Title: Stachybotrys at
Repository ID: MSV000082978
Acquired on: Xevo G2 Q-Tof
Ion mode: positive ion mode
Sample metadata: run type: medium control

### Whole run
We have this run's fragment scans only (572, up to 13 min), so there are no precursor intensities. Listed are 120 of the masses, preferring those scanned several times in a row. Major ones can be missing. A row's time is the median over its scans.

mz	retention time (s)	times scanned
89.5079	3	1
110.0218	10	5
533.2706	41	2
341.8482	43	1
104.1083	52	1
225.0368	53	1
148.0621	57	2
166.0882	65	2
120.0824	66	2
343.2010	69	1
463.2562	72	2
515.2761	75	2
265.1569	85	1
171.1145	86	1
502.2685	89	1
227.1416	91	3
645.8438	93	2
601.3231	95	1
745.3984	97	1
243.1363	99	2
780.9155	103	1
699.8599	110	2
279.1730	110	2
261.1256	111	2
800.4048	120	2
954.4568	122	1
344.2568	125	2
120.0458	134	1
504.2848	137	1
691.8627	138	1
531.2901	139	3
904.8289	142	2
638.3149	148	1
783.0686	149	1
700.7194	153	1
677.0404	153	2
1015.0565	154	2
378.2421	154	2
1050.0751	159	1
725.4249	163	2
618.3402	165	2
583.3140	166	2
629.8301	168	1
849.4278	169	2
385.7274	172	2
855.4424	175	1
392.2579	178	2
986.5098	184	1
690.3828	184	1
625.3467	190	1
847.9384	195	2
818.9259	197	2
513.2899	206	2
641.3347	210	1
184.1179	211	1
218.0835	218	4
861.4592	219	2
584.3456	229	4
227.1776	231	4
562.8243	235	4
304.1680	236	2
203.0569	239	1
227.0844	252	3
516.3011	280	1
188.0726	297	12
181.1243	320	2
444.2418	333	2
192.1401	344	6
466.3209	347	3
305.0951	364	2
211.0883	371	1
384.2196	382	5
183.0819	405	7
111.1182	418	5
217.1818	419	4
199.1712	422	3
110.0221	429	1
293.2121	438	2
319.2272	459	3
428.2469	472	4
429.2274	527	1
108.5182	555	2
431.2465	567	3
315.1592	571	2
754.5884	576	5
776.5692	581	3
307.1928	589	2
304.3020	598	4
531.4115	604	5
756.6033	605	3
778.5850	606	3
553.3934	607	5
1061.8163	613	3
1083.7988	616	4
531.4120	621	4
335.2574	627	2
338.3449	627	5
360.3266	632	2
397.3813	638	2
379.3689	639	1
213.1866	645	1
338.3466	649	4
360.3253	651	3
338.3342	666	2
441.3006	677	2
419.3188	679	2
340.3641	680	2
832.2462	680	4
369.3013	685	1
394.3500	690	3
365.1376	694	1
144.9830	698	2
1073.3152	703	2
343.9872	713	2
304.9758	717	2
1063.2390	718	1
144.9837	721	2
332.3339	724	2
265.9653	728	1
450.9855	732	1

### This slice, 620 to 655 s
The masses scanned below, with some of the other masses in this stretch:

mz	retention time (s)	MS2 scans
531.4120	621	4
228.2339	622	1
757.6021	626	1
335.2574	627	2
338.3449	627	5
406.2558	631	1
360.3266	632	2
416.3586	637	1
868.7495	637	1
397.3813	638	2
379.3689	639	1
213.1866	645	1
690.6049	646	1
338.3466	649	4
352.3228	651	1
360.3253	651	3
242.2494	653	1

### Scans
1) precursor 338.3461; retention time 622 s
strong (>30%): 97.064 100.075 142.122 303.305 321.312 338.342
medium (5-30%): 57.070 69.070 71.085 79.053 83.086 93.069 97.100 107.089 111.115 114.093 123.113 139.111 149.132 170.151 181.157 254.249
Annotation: Tentative composition C22H44NO+.
Peak assignments: 338.342 = precursor; 321.312 = C22H41O+ loss of NH3; 303.305 = C22H39+ loss of H2O + NH3; 181.157 = C12H21O+; 149.132 = C11H17+; 142.122 = C8H16NO+; 139.111 = C9H15O+; 111.115 = C8H15+; 100.075 = C5H10NO+; 97.064 = C6H9O+; 93.069 = C7H9+; 83.086 = C6H11+; 71.085 = C5H11+; 69.070 = C5H9+; 57.070 = C4H9+

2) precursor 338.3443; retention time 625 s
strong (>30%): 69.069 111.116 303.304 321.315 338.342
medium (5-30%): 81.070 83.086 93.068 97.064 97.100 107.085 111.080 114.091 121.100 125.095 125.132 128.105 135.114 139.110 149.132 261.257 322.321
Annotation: Level 3: C22H43NO | [M+H]+ | FA 22:1 amide or isomer. Belongs to fatty acid amide.
Peak assignments: 338.342 = precursor; 321.315 = C22H41O+ loss of NH3; 303.304 = C22H39+ loss of H2O + NH3; 149.132 = C11H17+; 139.110 = C9H15O+; 128.105 = C7H14NO+; 125.132 = C9H17+; 125.095 = C8H13O+; 114.091 = C6H12NO+; 111.116 = C8H15+; 111.080 = C7H11O+; 107.085 = C8H11+; 97.100 = C7H13+; 97.064 = C6H9O+; 93.068 = C7H9+; 83.086 = C6H11+; 81.070 = C6H9+; 69.069 = C5H9+

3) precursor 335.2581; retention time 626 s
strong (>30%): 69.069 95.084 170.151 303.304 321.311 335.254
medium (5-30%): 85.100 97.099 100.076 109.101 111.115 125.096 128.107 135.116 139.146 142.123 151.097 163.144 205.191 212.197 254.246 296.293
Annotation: Fragments with one fitting formula: 142.123 C8H16NO+, 135.116 C10H15+, 125.096 C8H13O+, 109.101 C8H13+, 100.076 C5H10NO+, 85.100 C6H13+, 69.069 C5H9+. No formula scored well. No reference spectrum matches.

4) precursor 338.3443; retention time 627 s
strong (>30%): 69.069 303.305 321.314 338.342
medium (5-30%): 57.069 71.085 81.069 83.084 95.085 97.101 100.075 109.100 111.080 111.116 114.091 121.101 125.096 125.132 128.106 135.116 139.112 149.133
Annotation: Probably FA 22:1 amide, C22H43NO, as [M+H]+.
Peak assignments: 338.342 = precursor; 321.314 = C22H41O+ loss of NH3; 303.305 = C22H39+ loss of H2O + NH3; 149.133 = C11H17+; 139.112 = C9H15O+; 135.116 = C10H15+; 128.106 = C7H14NO+; 125.132 = C9H17+; 125.096 = C8H13O+; 121.101 = C9H13+; 114.091 = C6H12NO+; 111.116 = C8H15+; 111.080 = C7H11O+; 109.100 = C8H13+; 100.075 = C5H10NO+; 97.101 = C7H13+; 95.085 = C7H11+; 83.084 = C6H11+; 81.069 = C6H9+; 71.085 = C5H11+; 69.069 = C5H9+; 57.069 = C4H9+

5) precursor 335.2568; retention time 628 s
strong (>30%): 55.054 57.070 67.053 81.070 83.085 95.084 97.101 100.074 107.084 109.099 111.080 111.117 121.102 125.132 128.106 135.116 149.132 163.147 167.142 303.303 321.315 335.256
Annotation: Fragments with one fitting formula: 163.147 C12H19+, 149.132 C11H17+, 125.132 C9H17+, 121.102 C9H13+, 111.117 C8H15+, 97.101 C7H13+, 83.085 C6H11+, 81.070 C6H9+, 67.053 C5H7+, 57.070 C4H9+, 55.054 C4H7+. No formula scored well. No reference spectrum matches.

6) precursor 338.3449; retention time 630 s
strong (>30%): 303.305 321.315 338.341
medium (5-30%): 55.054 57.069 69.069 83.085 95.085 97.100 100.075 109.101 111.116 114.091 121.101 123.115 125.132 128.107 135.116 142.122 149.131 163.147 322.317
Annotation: FA 22:1 amide, C22H43NO, [M+H]+ (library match).
Peak assignments: 338.341 = precursor; 321.315 = C22H41O+ loss of NH3; 303.305 = C22H39+ loss of H2O + NH3; 163.147 = C12H19+; 149.131 = C11H17+; 142.122 = C8H16NO+; 135.116 = C10H15+; 128.107 = C7H14NO+; 125.132 = C9H17+; 123.115 = C9H15+; 121.101 = C9H13+; 114.091 = C6H12NO+; 111.116 = C8H15+; 109.101 = C8H13+; 100.075 = C5H10NO+; 97.100 = C7H13+; 95.085 = C7H11+; 83.085 = C6H11+; 69.069 = C5H9+; 57.069 = C4H9+; 55.054 = C4H7+

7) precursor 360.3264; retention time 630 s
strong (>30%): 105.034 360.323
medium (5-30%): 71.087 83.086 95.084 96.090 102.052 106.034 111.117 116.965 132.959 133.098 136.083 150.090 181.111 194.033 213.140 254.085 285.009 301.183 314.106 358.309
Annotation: Elutes with scan 4, and together they fit one molecule, C22H43NO, as [M+H]+ there and [M+Na]+ here. That would make the ion C22H43NNaO+.

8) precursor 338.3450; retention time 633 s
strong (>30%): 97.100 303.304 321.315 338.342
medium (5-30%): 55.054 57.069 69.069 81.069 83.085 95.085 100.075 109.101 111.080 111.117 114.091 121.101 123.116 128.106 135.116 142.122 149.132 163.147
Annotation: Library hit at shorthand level: FA 22:1 amide | C22H43NO | [M+H]+. Class: fatty acid amide.
Peak assignments: 338.342 = precursor; 321.315 = C22H41O+ loss of NH3; 303.304 = C22H39+ loss of H2O + NH3; 163.147 = C12H19+; 149.132 = C11H17+; 142.122 = C8H16NO+; 135.116 = C10H15+; 128.106 = C7H14NO+; 123.116 = C9H15+; 121.101 = C9H13+; 114.091 = C6H12NO+; 111.117 = C8H15+; 111.080 = C7H11O+; 109.101 = C8H13+; 100.075 = C5H10NO+; 97.100 = C7H13+; 95.085 = C7H11+; 83.085 = C6H11+; 81.069 = C6H9+; 69.069 = C5H9+; 57.069 = C4H9+; 55.054 = C4H7+

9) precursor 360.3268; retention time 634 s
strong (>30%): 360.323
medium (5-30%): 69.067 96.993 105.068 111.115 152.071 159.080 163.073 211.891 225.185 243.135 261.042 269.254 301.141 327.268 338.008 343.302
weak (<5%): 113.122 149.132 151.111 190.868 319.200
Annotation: Comes out with scan 4, and together they fit one molecule, C22H43NO, as [M+H]+ there and [M+Na]+ here. So this ion is probably C22H43NNaO+.

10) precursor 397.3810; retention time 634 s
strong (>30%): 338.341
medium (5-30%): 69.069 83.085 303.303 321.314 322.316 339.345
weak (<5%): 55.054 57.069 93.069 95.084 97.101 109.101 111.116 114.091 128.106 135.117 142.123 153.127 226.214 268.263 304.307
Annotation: Ion C24H49N2O2+, likely [M+H]+ of C24H48N2O2; structure open.
Peak assignments: 338.341 = C22H44NO+ loss of C2H5NO; 321.314 = C22H41O+ loss of C2H8N2O; 303.303 = C22H39+; 114.091 = C6H12NO+; 97.101 = C7H13+; 83.085 = C6H11+; 69.069 = C5H9+

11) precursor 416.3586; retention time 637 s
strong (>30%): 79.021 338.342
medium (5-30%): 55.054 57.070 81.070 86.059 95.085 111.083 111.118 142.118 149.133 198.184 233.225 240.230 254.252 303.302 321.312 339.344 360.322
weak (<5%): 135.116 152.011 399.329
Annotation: Fragments with one fitting formula: 149.133 C11H17+, 95.085 C7H11+, 86.059 C4H8NO+, 81.070 C6H9+, 57.070 C4H9+, 55.054 C4H7+. Ranked ion formulas (unconfirmed): C24H50NO2S+ 0.11. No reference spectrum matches.

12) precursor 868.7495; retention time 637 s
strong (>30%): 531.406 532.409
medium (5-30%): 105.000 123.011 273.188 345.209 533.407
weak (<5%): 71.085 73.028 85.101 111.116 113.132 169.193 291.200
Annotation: Tentative composition C55H98NO6+.

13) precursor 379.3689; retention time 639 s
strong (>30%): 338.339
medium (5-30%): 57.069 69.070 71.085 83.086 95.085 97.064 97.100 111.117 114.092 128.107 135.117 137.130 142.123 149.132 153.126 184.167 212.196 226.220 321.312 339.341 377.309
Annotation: Appears at about the same time as scan 10, and the two masses fit one molecule, C24H48N2O2, as [M+H]+ there and [M+H-H2O]+ here. From this scan alone: Fragments with one fitting formula: 149.132 C11H17+, 135.117 C10H15+, 114.092 C6H12NO+, 111.117 C8H15+, 97.100 C7H13+, 95.085 C7H11+, 83.086 C6H11+, 71.085 C5H11+, 69.070 C5H9+, 57.069 C4H9+. No formula scored well. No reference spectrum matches.

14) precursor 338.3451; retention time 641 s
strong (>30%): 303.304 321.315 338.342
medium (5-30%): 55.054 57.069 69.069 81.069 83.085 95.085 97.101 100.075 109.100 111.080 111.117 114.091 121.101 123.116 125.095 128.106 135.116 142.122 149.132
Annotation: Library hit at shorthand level: FA 22:1 amide | C22H43NO | [M+H]+. (fatty acid amide).
Peak assignments: 338.342 = precursor; 321.315 = C22H41O+ loss of NH3; 303.304 = C22H39+ loss of H2O + NH3; 149.132 = C11H17+; 142.122 = C8H16NO+; 135.116 = C10H15+; 128.106 = C7H14NO+; 125.095 = C8H13O+; 123.116 = C9H15+; 121.101 = C9H13+; 114.091 = C6H12NO+; 111.117 = C8H15+; 111.080 = C7H11O+; 109.100 = C8H13+; 100.075 = C5H10NO+; 97.101 = C7H13+; 95.085 = C7H11+; 83.085 = C6H11+; 81.069 = C6H9+; 69.069 = C5H9+; 57.069 = C4H9+; 55.054 = C4H7+

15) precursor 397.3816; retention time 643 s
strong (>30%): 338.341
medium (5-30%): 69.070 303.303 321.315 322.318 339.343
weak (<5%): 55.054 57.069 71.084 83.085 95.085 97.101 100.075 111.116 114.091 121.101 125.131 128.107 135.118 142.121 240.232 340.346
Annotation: Ion C24H49N2O2+, likely [M+H]+ of C24H48N2O2; structure open.
Peak assignments: 338.341 = C22H44NO+ loss of C2H5NO; 321.315 = C22H41O+ loss of C2H8N2O; 303.303 = C22H39+; 95.085 = C7H11+; 69.070 = C5H9+

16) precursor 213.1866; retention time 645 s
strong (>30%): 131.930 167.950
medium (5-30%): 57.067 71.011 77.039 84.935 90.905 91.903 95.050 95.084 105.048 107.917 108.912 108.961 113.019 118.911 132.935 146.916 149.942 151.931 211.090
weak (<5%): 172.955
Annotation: Tentative composition C13H25O2+. This spectrum alone may not be enough to confirm it. Some main peaks are unassigned, so the spectrum may be mixed.

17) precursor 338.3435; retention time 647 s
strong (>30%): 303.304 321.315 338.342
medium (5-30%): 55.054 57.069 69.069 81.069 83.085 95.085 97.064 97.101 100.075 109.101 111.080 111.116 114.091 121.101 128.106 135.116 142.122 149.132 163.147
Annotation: [M+H]+ of FA 22:1 amide, C22H43NO; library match, given at the level the spectrum supports. Compound class: fatty acid amide.
Peak assignments: 338.342 = precursor; 321.315 = C22H41O+ loss of NH3; 303.304 = C22H39+ loss of H2O + NH3; 163.147 = C12H19+; 149.132 = C11H17+; 142.122 = C8H16NO+; 135.116 = C10H15+; 128.106 = C7H14NO+; 121.101 = C9H13+; 114.091 = C6H12NO+; 111.116 = C8H15+; 111.080 = C7H11O+; 109.101 = C8H13+; 100.075 = C5H10NO+; 97.101 = C7H13+; 97.064 = C6H9O+; 95.085 = C7H11+; 83.085 = C6H11+; 81.069 = C6H9+; 69.069 = C5H9+; 57.069 = C4H9+; 55.054 = C4H7+

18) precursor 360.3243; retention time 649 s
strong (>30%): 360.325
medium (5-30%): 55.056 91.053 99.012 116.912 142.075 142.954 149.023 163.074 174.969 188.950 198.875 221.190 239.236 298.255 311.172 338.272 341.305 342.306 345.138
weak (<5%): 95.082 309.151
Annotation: Tentative composition C22H43NNaO+. Another ion of the same compound would help confirm this.

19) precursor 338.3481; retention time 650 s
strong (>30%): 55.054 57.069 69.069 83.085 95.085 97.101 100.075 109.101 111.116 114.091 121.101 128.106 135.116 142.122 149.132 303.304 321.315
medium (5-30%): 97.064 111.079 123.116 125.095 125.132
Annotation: Tentatively the lipid FA 22:1 amide (C22H43NO, [M+H]+).
Peak assignments: 321.315 = C22H41O+ loss of NH3; 303.304 = C22H39+ loss of H2O + NH3; 149.132 = C11H17+; 142.122 = C8H16NO+; 135.116 = C10H15+; 128.106 = C7H14NO+; 125.132 = C9H17+; 125.095 = C8H13O+; 123.116 = C9H15+; 121.101 = C9H13+; 114.091 = C6H12NO+; 111.116 = C8H15+; 111.079 = C7H11O+; 109.101 = C8H13+; 100.075 = C5H10NO+; 97.101 = C7H13+; 97.064 = C6H9O+; 95.085 = C7H11+; 83.085 = C6H11+; 69.069 = C5H9+; 57.069 = C4H9+; 55.054 = C4H7+

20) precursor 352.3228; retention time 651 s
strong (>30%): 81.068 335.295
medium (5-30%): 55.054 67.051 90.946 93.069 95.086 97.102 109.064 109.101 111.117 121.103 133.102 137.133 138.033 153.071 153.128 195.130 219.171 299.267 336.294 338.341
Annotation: Tentative composition C22H42NO2+.
Peak assignments: 335.295 = C22H39O2+ loss of NH3; 153.128 = C10H17O+; 137.133 = C10H17+; 111.117 = C8H15+; 109.101 = C8H13+; 109.064 = C7H9O+; 97.102 = C7H13+; 95.086 = C7H11+; 93.069 = C7H9+; 55.054 = C4H7+

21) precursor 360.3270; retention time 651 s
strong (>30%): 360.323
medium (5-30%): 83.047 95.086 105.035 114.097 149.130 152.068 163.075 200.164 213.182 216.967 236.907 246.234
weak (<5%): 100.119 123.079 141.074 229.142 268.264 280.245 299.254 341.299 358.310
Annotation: Composition C22H43NNaO+; not identified further. Another ion of the same compound would help confirm this.

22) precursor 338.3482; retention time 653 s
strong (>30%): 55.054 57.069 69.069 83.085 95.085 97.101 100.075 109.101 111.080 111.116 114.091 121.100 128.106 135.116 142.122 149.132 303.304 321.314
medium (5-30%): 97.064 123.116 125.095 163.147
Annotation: Fragments with one fitting formula: 135.116 C10H15+, 123.116 C9H15+, 121.100 C9H13+, 111.116 C8H15+, 109.101 C8H13+, 97.101 C7H13+, 95.085 C7H11+, 83.085 C6H11+, 69.069 C5H9+, 57.069 C4H9+, 55.054 C4H7+. No formula scored well. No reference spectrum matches.

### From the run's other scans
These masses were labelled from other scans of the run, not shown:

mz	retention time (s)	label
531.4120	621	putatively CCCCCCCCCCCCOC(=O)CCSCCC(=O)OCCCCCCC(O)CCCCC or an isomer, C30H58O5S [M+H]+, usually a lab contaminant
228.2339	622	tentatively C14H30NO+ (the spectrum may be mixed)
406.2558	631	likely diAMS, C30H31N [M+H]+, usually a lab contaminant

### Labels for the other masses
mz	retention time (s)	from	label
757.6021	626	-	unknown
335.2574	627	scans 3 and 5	unknown
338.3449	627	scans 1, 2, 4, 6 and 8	likely FA 22:1 amide, C22H43NO [M+H]+, usually a lab contaminant
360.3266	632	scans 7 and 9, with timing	probably [M+Na]+ of the molecule that gives 338.3449 (likely FA 22:1 amide), usually a lab contaminant
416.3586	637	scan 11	unknown
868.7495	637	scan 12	tentatively C55H98NO6+
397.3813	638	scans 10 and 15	probably C24H48N2O2 [M+H]+
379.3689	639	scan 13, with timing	probably [M+H-H2O]+ of the molecule that gives 397.3813 (C24H48N2O2)
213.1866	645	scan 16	tentatively C13H25O2+ (the spectrum may be mixed)
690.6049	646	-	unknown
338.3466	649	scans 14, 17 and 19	putatively FA 22:1 amide, C22H43NO [M+H]+, usually a lab contaminant
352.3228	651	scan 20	tentatively C22H42NO2+
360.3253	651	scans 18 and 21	tentatively C22H43NNaO+
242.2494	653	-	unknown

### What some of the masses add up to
- At 627 s, 2 masses probably come from one molecule, likely FA 22:1 amide (C22H43NO), usually a lab contaminant: 338.3449 [M+H]+ and 360.3266 [M+Na]+.
- At 638 s, 2 masses probably come from one molecule, C24H48N2O2: 397.3813 [M+H]+ and 379.3689 [M+H-H2O]+.